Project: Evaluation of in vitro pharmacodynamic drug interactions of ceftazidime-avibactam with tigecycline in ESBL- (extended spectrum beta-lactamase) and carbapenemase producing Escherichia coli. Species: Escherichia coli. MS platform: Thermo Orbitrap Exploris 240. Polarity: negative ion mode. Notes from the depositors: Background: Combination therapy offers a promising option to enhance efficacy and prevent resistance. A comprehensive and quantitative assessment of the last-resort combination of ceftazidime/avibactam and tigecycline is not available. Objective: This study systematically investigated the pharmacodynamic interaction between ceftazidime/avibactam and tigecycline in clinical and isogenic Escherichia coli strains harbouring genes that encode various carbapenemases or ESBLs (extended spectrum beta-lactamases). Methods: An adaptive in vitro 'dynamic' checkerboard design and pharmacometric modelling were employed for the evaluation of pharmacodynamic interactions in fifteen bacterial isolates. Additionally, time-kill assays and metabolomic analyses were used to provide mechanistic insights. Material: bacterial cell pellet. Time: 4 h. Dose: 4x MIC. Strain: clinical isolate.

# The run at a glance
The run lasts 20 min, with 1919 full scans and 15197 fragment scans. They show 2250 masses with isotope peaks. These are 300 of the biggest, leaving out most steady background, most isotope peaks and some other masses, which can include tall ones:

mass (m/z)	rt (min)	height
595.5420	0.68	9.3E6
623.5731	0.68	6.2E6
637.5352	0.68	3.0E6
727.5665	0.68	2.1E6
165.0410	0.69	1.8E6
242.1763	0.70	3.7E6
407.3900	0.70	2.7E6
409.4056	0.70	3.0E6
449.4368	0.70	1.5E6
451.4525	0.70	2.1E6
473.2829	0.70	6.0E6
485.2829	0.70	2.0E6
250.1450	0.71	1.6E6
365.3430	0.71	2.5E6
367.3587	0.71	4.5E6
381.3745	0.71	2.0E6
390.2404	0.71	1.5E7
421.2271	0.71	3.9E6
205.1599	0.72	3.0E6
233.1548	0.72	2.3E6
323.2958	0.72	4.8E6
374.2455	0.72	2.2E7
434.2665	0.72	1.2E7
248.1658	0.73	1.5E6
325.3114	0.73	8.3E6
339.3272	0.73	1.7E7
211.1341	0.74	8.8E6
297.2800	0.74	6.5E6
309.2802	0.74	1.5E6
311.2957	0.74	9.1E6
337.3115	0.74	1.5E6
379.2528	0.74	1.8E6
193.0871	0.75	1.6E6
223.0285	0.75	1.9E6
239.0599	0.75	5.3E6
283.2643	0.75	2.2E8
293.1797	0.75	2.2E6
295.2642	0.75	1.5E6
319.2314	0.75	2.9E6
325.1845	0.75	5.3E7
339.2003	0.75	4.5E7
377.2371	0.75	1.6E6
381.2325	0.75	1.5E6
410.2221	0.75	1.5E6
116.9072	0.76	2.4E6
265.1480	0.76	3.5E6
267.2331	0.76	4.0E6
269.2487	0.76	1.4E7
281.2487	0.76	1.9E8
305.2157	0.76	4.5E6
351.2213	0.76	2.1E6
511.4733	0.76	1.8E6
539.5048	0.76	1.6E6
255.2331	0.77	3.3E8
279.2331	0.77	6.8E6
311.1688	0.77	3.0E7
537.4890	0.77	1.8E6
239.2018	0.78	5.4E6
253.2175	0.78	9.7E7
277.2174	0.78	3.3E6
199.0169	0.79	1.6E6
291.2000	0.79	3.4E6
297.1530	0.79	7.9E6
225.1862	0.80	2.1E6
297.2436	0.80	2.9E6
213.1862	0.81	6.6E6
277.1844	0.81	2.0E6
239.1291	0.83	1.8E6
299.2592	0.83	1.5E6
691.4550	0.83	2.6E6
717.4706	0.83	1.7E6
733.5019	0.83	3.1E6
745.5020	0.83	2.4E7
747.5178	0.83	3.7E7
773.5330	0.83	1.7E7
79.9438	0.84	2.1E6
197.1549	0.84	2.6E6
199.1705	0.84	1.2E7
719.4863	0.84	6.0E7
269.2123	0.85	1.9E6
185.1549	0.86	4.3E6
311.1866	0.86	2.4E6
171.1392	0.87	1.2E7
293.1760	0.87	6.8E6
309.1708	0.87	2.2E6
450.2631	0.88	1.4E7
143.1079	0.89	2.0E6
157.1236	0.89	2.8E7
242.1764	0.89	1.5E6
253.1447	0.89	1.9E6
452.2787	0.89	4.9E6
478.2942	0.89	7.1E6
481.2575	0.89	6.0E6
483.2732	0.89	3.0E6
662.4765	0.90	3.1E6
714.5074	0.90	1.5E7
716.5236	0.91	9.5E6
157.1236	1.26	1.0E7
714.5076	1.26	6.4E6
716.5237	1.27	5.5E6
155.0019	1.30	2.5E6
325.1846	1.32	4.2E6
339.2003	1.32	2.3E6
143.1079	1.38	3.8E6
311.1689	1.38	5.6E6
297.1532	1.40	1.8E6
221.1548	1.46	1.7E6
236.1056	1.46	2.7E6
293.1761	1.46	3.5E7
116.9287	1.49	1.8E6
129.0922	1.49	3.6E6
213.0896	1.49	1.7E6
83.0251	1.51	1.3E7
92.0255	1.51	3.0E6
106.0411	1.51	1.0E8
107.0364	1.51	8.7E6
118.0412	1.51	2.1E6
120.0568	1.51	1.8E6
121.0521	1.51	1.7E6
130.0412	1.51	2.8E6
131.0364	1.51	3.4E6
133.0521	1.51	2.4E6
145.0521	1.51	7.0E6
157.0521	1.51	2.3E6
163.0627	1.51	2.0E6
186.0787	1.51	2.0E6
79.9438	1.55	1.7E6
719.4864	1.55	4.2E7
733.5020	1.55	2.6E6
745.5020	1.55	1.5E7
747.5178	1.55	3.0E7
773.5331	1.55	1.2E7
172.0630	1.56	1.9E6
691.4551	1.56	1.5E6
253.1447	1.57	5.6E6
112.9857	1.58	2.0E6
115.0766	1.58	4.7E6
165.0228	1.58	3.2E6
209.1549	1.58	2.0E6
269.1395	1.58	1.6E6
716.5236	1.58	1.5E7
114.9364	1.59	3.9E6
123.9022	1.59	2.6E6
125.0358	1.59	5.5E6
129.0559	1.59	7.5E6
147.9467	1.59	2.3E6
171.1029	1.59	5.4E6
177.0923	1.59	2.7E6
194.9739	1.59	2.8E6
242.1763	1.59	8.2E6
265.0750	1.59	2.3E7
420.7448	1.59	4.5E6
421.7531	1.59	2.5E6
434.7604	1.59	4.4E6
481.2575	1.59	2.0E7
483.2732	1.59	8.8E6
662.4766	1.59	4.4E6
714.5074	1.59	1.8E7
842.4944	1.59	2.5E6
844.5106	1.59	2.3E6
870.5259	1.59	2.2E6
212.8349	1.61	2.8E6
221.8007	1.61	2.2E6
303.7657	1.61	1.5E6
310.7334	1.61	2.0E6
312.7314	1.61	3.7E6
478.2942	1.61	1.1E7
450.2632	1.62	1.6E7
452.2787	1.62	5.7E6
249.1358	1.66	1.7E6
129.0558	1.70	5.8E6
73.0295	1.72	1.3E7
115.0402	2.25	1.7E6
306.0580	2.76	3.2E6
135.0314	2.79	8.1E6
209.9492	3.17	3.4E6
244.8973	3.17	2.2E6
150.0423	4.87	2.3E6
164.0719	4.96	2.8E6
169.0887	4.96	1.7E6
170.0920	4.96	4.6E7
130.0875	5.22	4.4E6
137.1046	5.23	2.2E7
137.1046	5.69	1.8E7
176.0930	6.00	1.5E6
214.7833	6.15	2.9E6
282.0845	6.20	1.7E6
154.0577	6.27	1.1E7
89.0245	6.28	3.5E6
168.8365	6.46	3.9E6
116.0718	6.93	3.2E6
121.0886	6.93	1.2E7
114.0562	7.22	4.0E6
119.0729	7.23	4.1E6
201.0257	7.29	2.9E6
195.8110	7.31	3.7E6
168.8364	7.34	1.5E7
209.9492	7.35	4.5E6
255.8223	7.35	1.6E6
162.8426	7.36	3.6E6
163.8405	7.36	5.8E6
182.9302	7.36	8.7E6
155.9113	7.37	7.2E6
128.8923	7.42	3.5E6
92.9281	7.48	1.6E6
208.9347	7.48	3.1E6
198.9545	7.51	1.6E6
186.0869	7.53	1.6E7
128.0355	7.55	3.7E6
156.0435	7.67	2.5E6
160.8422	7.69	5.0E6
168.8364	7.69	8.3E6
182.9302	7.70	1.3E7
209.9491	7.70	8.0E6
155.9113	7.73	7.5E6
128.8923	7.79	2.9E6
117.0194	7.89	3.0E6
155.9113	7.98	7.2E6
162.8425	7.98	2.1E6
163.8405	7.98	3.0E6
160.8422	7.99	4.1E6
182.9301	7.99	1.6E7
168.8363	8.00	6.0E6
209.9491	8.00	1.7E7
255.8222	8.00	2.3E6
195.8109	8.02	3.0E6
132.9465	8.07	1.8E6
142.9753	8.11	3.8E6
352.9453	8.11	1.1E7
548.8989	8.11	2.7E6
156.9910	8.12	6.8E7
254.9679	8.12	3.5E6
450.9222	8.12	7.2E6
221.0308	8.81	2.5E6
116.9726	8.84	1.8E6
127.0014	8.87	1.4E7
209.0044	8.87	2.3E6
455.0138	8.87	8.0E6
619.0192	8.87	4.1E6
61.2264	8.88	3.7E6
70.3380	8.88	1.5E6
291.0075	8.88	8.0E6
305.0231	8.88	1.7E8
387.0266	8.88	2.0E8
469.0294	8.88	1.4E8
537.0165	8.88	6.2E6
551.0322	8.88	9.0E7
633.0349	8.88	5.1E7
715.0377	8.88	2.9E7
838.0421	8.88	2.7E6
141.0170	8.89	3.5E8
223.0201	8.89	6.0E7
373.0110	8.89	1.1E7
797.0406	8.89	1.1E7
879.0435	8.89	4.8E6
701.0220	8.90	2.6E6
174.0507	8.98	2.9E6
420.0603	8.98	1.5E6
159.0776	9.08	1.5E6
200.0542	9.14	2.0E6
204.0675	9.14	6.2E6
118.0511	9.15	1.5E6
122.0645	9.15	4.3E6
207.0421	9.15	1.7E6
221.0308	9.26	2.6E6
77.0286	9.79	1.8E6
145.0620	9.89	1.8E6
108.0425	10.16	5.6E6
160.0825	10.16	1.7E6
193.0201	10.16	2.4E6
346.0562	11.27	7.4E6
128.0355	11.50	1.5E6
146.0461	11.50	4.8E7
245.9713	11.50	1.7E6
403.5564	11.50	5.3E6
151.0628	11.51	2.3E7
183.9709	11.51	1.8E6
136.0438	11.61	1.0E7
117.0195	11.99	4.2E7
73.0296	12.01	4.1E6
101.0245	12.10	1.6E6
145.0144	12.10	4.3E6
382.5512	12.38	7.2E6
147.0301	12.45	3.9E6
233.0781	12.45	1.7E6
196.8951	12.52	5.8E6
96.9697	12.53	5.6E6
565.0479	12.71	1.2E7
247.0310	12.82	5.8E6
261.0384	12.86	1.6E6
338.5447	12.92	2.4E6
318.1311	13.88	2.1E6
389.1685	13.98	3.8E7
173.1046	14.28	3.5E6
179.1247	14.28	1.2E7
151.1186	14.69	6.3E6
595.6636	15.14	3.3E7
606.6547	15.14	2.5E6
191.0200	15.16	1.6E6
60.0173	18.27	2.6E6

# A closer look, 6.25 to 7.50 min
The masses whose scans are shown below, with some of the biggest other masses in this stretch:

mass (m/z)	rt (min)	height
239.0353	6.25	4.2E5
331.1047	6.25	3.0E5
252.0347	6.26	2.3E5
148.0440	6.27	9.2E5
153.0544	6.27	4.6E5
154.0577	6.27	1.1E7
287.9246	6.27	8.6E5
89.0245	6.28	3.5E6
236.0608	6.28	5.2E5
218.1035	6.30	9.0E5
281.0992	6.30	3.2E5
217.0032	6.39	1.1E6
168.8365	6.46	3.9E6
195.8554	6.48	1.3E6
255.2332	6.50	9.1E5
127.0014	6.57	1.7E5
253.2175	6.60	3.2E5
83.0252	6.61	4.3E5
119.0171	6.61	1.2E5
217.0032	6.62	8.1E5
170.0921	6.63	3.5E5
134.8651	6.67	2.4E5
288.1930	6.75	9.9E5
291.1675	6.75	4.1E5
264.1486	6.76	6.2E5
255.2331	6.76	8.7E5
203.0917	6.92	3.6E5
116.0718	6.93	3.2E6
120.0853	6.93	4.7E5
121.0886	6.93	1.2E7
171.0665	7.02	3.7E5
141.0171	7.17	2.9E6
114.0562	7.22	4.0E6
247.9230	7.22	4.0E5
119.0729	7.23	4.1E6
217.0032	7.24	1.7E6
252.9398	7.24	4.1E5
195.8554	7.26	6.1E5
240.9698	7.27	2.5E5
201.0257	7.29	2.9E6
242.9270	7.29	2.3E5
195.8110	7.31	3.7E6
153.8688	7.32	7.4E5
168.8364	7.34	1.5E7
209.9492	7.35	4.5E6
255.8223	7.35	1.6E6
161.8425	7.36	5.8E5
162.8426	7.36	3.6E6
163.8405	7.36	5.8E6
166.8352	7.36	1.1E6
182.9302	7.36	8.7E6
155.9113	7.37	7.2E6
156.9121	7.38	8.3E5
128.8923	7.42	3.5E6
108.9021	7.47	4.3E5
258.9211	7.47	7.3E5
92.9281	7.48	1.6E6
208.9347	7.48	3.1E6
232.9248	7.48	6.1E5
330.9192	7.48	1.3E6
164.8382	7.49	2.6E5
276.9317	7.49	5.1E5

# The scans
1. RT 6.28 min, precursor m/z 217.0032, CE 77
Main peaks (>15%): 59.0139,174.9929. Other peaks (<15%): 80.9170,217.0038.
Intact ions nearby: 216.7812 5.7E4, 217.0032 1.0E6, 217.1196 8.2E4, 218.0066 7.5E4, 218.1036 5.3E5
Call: Losses from the precursor: C2H2O to 174.9929. Candidate ion formulas, none certain: C4H11O6P2-, score 0.21; C5H5N4O4S-, score 0.09. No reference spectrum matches.

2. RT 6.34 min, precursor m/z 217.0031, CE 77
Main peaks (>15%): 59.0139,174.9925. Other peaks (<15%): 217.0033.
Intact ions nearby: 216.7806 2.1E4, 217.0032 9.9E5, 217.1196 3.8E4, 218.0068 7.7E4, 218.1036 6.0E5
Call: Losses from the precursor: C2H2O to 174.9925. No confident formula. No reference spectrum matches.

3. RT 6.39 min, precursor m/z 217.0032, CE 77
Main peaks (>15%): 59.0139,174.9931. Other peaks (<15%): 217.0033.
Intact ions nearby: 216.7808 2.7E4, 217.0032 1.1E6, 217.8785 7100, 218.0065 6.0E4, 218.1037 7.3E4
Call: Losses from the precursor: C2H2O to 174.9931. Candidate ion formulas, none certain: C4H11O6P2-, score 0.27. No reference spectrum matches.

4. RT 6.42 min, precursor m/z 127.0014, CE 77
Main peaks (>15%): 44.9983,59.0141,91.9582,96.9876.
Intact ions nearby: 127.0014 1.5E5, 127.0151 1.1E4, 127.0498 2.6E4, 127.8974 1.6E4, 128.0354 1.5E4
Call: Reads as salt cluster ion (C3H4O4Na-). Confidence 0.96.

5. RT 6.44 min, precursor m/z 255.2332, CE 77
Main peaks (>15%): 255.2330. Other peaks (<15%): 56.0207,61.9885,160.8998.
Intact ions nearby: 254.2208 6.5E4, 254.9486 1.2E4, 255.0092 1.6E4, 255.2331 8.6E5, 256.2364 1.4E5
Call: The ion is C16H31O2-.

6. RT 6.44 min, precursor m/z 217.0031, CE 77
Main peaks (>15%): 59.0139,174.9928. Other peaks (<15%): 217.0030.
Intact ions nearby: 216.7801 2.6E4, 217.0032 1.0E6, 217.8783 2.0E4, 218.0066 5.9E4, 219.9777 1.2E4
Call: Losses from the precursor: C2H2O to 174.9928. Candidate ion formulas, none certain: C4H11O6P2-, score 0.15. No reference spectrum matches.

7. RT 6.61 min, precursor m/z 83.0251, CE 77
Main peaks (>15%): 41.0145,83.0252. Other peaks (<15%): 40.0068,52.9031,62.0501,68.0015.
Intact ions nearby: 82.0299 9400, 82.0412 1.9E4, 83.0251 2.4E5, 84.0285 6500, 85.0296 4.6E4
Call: C3H3N2O-; most likely C3H4N2O as [M-H]-. No structure assigned. Confidence 0.78.
Possible structures for C3H4N2O [M-H]- (probability):
- 1,3-Dihydroimidazol-2-one, O=c1[nH]cc[nH]1 (0.28)
- Cyanoacetamide, N#CCC(N)=O (0.06)
- something else (0.66)
Annotated peaks:
- 83.0252 C3H3N2O- precursor
- 68.0015 C2N2O-•

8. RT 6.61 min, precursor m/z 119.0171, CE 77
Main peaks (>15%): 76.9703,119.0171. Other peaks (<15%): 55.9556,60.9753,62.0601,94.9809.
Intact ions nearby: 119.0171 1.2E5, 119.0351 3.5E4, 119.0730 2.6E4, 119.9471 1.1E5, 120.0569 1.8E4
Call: Reads as inorganic or metal-containing ion. Confidence 0.80.

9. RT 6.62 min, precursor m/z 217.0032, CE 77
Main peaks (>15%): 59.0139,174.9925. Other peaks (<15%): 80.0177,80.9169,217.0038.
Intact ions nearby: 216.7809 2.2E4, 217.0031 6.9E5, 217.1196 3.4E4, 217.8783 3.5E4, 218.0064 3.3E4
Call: Best ion formula, uncertain: C4H9O8S-. Another ion of the same compound would help confirm this. Confidence 0.64.
Annotated peaks:
- 217.0038 C4H9O8S- precursor
- 174.9925 C2H7O7S-
- 59.0139 C2H3O2-

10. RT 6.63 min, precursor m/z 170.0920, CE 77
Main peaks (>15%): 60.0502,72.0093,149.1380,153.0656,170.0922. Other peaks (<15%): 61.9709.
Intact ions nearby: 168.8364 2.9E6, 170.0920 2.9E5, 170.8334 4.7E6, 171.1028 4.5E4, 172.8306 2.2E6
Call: Losses from the precursor: NH3 to 153.0656. No confident formula. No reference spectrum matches.

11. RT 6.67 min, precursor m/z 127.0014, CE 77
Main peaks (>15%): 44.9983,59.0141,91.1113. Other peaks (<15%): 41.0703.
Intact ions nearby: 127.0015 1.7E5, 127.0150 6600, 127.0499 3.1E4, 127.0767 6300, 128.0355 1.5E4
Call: Reads as salt cluster ion (C3H4O4Na-). A better scan would help confirm this. Confidence 0.94.

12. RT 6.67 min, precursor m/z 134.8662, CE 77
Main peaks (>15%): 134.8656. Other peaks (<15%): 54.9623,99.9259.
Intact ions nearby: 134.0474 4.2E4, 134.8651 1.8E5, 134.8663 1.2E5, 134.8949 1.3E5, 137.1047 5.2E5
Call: Reads as inorganic or metal-containing ion. A better scan would help confirm this. Confidence 0.71. The spectrum may be mixed.

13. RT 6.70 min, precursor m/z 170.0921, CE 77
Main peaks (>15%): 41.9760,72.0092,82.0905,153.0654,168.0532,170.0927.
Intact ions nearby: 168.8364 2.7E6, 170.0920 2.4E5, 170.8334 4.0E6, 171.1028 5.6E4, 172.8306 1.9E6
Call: Losses from the precursor: NH3 to 153.0654. No confident formula. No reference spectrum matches.

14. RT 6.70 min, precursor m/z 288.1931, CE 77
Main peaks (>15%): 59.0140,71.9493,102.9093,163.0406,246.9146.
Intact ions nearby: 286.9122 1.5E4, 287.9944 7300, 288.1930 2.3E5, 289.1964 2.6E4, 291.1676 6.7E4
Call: Best ion formula, uncertain: C13H26N3O4-. Confidence 0.75.
Annotated peaks:
- 59.0140 C2H3O2-

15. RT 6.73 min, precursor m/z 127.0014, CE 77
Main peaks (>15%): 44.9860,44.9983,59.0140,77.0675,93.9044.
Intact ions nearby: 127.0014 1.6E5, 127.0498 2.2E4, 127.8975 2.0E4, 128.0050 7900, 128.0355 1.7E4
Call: Reads as salt cluster ion (C3H4O4Na-). Confidence 0.96.

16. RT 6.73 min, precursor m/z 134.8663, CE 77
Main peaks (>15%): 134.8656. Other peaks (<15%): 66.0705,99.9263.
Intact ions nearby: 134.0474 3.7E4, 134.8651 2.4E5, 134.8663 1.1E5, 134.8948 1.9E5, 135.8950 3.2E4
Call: Reads as inorganic or metal-containing ion. A better scan would help confirm this. Confidence 0.78. The spectrum may be mixed.

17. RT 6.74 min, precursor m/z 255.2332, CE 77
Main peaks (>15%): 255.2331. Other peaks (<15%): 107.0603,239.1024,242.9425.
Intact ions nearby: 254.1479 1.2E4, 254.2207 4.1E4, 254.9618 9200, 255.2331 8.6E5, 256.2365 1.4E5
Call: The ion is C16H31O2-.

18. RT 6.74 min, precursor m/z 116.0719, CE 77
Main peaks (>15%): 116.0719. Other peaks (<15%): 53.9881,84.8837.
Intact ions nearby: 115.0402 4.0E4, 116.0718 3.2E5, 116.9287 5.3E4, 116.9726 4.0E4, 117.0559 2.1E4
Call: The ion is C5H10NO2-. A better scan would help confirm this.

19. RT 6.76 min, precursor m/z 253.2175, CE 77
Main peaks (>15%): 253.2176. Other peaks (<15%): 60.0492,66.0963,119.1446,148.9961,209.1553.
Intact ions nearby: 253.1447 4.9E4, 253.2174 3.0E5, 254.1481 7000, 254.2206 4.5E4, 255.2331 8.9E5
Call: C16H29O2-; most likely C16H30O2 as [M-H]-. No structure assigned.

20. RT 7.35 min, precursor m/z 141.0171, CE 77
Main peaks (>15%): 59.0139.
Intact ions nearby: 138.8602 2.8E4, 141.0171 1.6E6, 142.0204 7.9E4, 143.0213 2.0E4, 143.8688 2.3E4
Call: Reads as salt cluster ion (C4H6O4Na-). A better scan would help confirm this. Confidence 0.95.

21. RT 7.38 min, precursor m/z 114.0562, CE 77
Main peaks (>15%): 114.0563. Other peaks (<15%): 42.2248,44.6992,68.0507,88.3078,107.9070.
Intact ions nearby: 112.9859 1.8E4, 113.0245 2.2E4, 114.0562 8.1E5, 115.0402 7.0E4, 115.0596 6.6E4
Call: The ion is C5H8NO2-. A better scan would help confirm this.

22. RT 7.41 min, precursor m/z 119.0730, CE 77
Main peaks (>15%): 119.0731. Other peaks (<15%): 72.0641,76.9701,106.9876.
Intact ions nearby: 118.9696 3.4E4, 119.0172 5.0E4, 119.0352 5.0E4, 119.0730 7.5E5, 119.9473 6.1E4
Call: Reads as inorganic or metal-containing ion. A better scan would help confirm this. Confidence 0.78.

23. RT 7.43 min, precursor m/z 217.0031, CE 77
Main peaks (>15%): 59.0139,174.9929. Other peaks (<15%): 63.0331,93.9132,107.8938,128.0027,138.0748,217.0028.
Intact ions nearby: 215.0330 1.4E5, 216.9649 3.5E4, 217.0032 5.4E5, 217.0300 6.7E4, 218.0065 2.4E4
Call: Losses from the precursor: C2H2O to 174.9929. Candidate ion formulas, none certain: C4H11O6P2-, score 0.22. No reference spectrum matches.

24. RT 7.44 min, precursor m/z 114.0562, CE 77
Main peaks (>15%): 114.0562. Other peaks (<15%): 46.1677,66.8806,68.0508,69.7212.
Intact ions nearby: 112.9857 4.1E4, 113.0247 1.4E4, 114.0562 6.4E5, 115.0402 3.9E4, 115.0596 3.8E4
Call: The ion is C5H8NO2-. A better scan would help confirm this.

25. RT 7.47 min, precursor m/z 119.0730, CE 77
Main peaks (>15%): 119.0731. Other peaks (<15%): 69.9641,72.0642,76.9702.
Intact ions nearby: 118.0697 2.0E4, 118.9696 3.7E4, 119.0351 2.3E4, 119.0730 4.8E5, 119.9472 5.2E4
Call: Reads as inorganic or metal-containing ion. A better scan would help confirm this. Confidence 0.78.

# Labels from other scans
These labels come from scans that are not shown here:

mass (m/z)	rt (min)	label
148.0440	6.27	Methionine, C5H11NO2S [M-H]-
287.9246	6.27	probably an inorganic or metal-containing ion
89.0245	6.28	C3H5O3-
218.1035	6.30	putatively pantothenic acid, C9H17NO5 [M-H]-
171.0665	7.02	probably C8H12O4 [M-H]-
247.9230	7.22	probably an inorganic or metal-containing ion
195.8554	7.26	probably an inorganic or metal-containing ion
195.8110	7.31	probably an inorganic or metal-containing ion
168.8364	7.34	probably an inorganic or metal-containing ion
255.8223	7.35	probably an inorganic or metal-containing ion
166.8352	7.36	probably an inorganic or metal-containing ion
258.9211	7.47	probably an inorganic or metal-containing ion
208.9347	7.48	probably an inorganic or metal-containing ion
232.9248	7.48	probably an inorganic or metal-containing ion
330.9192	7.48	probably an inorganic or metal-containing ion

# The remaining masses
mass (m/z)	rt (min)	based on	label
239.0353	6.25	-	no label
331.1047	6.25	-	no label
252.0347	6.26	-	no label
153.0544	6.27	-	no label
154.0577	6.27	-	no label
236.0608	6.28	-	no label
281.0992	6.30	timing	probably [M+NO3]- of the molecule that gives 218.1035 (putatively pantothenic acid)
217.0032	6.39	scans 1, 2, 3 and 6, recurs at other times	no label (perhaps background, or a peak's tail)
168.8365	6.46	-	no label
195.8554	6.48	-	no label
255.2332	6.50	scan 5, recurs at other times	probably C16H31O2- (perhaps background, or a peak's tail)
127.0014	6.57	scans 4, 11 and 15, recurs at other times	probably a salt cluster ion (perhaps background, or a peak's tail)
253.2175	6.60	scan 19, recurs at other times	probably C16H30O2 [M-H]- (perhaps background, or a peak's tail)
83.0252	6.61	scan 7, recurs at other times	probably C3H4N2O [M-H]- (perhaps background, or a peak's tail)
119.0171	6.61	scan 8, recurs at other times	probably an inorganic or metal-containing ion (perhaps background, or a peak's tail)
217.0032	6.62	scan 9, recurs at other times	tentatively C4H9O8S- (perhaps background, or a peak's tail)
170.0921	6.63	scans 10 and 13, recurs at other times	no label (perhaps background, or a peak's tail)
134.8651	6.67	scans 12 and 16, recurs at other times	probably an inorganic or metal-containing ion (perhaps background, or a peak's tail)
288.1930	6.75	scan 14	tentatively C13H26N3O4-, which with 264.1486 and 291.1675 fits [M+CH3COO]- of C11H23N3O2
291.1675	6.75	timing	probably [M+NO3]- of the molecule that gives 288.1930 (tentatively C11H23N3O2)
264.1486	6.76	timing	probably [M+Cl]- of the molecule that gives 288.1930 (tentatively C11H23N3O2)
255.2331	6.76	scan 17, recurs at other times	probably C16H31O2- (perhaps background, or a peak's tail)
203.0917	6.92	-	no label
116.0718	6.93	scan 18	probably C5H10NO2-
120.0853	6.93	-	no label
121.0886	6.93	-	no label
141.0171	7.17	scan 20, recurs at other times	probably a salt cluster ion (perhaps background, or a peak's tail)
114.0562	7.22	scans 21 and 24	probably C5H8NO2-
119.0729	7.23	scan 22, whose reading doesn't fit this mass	no label
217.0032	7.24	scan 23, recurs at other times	no label (perhaps background, or a peak's tail)
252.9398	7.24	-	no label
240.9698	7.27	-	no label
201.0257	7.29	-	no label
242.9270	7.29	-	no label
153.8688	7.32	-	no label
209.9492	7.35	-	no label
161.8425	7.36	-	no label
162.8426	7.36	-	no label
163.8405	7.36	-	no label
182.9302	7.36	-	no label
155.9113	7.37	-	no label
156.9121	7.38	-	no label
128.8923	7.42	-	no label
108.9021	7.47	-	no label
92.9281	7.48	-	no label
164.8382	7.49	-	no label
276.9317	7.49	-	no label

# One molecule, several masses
- At 6.30 min, 2 masses probably come from one molecule, putatively pantothenic acid (C9H17NO5): 218.1035 [M-H]- and 281.0992 [M+NO3]-.
- At 6.75 min, 3 masses probably come from one molecule, C11H23N3O2: 288.1930 [M+CH3COO]-, 264.1486 [M+Cl]- and 291.1675 [M+NO3]-.